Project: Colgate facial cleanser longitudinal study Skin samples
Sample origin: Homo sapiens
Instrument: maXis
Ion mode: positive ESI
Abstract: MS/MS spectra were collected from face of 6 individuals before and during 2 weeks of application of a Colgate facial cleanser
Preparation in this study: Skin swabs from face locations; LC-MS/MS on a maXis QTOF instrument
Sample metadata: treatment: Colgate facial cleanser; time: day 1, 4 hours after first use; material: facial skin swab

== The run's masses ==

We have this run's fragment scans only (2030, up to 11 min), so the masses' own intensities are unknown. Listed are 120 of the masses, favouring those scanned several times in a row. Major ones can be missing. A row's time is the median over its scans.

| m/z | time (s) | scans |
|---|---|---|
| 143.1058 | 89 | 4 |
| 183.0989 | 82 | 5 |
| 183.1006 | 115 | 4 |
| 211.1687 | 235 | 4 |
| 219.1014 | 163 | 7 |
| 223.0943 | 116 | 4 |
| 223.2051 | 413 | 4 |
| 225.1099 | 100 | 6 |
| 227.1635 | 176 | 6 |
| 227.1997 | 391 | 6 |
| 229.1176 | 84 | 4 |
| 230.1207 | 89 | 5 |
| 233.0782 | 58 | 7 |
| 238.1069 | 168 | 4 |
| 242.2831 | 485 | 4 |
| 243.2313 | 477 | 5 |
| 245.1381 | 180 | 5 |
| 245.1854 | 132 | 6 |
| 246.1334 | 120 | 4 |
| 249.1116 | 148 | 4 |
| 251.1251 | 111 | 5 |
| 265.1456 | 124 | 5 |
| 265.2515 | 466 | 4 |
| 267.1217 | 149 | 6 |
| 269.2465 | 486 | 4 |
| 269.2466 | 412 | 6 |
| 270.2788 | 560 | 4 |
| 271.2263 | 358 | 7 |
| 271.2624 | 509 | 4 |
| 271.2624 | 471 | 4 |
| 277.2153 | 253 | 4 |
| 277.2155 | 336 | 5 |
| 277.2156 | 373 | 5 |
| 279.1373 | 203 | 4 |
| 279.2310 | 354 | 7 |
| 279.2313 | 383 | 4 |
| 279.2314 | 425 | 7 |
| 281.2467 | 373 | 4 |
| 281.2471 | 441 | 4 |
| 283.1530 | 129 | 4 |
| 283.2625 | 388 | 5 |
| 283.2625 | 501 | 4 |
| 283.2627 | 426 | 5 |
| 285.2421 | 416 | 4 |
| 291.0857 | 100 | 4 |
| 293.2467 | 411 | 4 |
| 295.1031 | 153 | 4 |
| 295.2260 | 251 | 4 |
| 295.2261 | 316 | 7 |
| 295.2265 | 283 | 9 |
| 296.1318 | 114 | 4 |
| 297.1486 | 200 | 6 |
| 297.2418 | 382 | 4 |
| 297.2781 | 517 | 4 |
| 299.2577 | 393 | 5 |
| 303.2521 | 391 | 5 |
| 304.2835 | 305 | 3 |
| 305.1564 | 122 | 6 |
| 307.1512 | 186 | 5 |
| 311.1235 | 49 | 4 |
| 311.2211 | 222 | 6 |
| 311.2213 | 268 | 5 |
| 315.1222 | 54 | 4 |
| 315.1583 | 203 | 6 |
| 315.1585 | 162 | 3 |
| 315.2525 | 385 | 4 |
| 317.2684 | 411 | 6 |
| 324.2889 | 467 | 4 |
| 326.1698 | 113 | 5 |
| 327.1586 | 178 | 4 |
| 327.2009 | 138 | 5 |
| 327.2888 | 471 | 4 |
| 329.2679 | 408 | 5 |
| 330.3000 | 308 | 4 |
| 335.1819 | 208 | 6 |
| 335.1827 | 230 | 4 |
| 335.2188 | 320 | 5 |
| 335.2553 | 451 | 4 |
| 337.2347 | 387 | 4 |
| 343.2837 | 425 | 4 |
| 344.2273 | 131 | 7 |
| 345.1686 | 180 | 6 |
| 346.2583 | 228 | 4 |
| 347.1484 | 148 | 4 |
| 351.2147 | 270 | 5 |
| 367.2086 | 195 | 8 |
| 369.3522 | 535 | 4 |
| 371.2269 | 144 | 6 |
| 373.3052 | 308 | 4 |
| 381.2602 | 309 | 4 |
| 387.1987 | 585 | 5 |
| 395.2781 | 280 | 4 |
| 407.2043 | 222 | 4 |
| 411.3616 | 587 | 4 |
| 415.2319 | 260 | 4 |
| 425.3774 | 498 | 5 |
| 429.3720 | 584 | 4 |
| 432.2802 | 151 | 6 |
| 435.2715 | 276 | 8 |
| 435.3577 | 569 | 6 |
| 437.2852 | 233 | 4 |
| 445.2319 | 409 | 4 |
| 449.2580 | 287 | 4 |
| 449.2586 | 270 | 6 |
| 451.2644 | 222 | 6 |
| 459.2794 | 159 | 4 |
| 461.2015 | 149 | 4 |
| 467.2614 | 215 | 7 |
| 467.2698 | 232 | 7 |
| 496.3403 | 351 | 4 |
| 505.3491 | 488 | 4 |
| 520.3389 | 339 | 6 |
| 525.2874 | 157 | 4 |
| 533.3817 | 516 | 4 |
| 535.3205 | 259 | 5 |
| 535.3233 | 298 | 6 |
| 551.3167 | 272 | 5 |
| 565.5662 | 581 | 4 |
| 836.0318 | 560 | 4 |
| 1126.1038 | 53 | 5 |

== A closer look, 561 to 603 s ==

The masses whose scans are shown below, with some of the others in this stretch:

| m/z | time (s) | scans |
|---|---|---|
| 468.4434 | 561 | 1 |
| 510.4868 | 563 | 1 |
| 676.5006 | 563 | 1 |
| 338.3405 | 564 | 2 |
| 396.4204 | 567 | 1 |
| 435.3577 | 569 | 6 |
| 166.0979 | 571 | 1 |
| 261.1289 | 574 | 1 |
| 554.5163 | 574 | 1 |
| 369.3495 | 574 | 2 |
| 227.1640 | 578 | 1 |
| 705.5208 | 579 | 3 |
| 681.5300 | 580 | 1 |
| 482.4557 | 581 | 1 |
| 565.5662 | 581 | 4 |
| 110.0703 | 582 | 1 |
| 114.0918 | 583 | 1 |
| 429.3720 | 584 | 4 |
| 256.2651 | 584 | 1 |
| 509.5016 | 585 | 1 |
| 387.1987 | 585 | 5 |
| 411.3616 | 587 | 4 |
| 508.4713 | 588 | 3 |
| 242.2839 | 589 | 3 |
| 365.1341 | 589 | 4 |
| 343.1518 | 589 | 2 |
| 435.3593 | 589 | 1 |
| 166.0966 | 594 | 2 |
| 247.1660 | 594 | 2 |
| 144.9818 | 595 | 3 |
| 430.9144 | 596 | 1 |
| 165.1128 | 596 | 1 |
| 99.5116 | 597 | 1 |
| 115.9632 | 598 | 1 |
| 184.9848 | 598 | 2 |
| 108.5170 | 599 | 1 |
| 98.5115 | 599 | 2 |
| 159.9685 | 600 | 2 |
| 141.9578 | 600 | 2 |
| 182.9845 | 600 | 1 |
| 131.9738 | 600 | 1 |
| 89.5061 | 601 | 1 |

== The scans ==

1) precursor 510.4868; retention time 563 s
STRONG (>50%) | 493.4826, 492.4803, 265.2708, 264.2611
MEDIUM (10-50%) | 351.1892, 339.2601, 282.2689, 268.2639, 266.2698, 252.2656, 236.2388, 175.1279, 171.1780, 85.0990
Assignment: Ion formula C32H64NO3+; adduct and structure open.

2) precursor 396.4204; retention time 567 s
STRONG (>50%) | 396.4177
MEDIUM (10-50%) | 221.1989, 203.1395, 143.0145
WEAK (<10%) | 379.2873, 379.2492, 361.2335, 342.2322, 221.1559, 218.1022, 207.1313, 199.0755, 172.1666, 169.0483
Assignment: Tentative composition C26H54NO+. A better scan would help confirm this.

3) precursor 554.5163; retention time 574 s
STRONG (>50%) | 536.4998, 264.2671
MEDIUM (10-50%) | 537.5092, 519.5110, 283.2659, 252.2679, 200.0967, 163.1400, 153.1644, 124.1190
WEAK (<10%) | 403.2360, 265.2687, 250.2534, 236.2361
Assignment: Likely the lipid Cer 34:1;O3 (C34H67NO4, [M+H]+). Confidence 0.75.
Assigned peaks:
- 536.4998 C34H66NO3+ (H2O lost)
- 264.2671 C18H34N+
- 252.2679 C17H34N+
- 250.2534 C17H32N+
- 236.2361 C16H30N+
- 153.1644 C11H21+

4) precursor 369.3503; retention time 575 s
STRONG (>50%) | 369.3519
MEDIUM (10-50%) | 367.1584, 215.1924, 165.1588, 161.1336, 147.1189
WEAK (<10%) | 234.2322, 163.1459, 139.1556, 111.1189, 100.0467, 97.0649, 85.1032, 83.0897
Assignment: Ion formula C27H45+; adduct and structure open. A better scan would help confirm this.

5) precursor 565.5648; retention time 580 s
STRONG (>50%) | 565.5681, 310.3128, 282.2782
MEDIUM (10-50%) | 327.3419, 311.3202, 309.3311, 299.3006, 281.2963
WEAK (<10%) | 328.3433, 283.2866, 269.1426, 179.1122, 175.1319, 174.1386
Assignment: Tentative composition C36H73N2O2+.

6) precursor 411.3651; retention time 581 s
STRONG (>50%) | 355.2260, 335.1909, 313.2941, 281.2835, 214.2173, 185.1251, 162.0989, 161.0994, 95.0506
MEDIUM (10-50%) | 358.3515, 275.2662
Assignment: Tentative composition C29H47O+. A better scan would help confirm this.

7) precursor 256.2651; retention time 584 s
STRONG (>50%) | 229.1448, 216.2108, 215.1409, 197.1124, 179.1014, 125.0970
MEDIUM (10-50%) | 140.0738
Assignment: Tentative composition C16H34NO+. A better scan would help confirm this.

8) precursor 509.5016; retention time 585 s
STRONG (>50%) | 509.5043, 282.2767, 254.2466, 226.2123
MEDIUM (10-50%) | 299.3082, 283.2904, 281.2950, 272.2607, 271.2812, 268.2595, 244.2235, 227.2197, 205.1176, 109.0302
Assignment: Tentative composition C32H65N2O2+. A better scan would help confirm this.

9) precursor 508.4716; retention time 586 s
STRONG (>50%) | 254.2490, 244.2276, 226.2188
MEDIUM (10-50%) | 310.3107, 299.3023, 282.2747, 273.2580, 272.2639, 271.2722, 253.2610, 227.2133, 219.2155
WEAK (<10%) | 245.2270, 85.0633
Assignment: Tentative composition C32H62NO3+. A better scan would help confirm this.

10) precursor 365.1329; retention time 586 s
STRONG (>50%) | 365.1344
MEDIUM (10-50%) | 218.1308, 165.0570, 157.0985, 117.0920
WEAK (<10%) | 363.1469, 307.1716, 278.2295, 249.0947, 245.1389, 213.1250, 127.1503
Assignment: Tentative composition C20H22NaO5+. Another ion of the same compound would help confirm this.

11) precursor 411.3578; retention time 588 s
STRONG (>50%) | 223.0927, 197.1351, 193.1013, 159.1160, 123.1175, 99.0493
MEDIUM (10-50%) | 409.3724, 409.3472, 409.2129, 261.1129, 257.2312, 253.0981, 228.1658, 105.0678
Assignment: Tentative composition C29H47O+. A better scan would help confirm this.

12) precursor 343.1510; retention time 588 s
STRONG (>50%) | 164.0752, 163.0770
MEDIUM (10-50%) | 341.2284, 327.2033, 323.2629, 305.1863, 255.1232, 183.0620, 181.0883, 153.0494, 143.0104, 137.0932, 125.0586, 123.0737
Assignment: Ion formula C20H23O5+; adduct and structure open. A better scan would help confirm this. Some main peaks are unassigned, so the spectrum may be mixed.

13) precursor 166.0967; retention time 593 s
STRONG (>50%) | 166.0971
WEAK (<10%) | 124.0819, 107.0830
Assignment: Tentative composition C8H12N3O+. A better scan would help confirm this.

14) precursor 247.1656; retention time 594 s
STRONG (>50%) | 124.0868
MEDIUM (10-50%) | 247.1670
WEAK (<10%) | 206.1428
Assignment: Tentative composition C12H19N6+. A better scan would help confirm this. Confidence 0.89.
Assigned peaks:
- 247.1670 C12H19N6+ precursor
- 124.0868 C6H10N3+ (C6H9N3 lost)

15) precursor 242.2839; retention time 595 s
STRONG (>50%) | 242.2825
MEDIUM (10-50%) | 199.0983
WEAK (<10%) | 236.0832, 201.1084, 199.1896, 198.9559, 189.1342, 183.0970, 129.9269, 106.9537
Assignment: Tentative composition C16H36N+.

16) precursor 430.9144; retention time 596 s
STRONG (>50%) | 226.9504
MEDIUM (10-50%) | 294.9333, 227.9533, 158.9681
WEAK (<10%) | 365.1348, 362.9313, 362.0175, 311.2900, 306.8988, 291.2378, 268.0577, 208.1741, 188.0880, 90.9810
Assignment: Likely salt cluster ion. Confidence 0.80.

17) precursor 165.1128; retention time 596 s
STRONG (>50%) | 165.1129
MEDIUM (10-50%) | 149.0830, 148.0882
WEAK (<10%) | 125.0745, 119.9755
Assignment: Tentative composition C8H13N4+. A better scan would help confirm this.

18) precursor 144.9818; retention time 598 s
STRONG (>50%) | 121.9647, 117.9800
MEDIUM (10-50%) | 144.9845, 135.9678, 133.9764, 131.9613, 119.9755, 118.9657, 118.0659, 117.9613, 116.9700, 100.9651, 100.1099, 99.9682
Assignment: Tentative composition C5H2N2NaS+. A better scan would help confirm this. Some main peaks are unassigned, so the spectrum may be mixed.

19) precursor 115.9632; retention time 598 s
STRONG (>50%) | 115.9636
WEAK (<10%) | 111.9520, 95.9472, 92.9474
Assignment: Likely inorganic or metal-containing ion. A better scan would help confirm this. Confidence 0.76.

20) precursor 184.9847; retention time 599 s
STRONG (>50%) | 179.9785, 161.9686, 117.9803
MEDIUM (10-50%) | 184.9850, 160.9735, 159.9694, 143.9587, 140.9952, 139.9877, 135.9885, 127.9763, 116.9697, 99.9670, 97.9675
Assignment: Likely inorganic or metal-containing ion. Confidence 0.80.

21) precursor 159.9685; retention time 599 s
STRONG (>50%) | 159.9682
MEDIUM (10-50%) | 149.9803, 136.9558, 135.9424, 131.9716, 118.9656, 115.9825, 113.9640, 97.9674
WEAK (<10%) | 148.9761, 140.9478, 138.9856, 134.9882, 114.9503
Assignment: Tentative composition C4H2NO4S+. A better scan would help confirm this.

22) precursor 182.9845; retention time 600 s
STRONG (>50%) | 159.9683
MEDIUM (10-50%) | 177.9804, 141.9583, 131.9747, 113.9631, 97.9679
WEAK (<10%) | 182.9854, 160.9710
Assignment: Likely inorganic or metal-containing ion. Confidence 0.80.

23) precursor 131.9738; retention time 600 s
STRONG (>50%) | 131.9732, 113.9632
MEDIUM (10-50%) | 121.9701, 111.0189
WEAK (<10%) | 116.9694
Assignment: Probably not a sample metabolite as such: iron adduct ion, FeC2H6NO2+. A better scan would help confirm this. Confidence 0.93.

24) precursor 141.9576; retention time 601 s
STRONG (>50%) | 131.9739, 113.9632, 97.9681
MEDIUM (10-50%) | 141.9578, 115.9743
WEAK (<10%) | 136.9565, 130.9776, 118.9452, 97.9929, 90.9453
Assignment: Likely inorganic or metal-containing ion. Confidence 0.80.

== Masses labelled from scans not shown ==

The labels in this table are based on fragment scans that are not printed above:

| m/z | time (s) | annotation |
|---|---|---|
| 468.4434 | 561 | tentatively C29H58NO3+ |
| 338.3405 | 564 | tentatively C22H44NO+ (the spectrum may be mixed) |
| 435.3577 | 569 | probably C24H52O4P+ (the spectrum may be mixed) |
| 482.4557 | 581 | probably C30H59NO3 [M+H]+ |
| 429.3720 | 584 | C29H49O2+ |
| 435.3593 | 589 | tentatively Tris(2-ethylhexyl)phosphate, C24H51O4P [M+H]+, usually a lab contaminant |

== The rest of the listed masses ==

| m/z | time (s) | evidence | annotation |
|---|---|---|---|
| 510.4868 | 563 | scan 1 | probably C32H64NO3+ |
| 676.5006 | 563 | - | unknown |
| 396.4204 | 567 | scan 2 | tentatively C26H54NO+ |
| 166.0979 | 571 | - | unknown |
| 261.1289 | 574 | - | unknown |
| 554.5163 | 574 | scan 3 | likely Cer 34:1;O3, C34H67NO4 [M+H]+ |
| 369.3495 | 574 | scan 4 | probably C27H45+ |
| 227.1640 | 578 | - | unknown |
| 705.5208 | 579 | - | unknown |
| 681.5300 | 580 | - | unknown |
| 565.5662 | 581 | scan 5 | tentatively C36H73N2O2+ |
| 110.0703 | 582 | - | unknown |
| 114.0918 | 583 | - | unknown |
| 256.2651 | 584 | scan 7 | tentatively C16H34NO+ |
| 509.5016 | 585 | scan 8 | tentatively C32H65N2O2+ |
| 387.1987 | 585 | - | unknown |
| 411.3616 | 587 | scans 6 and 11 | tentatively C29H47O+ |
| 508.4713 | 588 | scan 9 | tentatively C32H62NO3+ |
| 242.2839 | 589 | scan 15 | tentatively C16H36N+ |
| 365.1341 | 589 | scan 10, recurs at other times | tentatively C20H22NaO5+ (perhaps background, or a peak's tail) |
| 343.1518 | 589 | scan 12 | probably C20H23O5+ (the spectrum may be mixed) |
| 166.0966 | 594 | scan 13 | tentatively C8H12N3O+ |
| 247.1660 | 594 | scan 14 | tentatively C12H19N6+ |
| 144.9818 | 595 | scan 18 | tentatively C5H2N2NaS+ (the spectrum may be mixed) |
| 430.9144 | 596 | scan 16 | probably a salt cluster ion |
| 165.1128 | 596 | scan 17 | tentatively C8H13N4+ |
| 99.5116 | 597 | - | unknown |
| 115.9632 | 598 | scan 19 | probably an inorganic or metal-containing ion |
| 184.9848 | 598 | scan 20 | probably an inorganic or metal-containing ion |
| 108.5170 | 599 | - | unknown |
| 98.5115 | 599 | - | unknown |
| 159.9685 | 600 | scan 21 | tentatively C4H2NO4S+ |
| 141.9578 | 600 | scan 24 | probably an inorganic or metal-containing ion |
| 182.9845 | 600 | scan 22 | probably an inorganic or metal-containing ion |
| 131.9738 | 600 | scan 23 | probably an iron adduct ion |
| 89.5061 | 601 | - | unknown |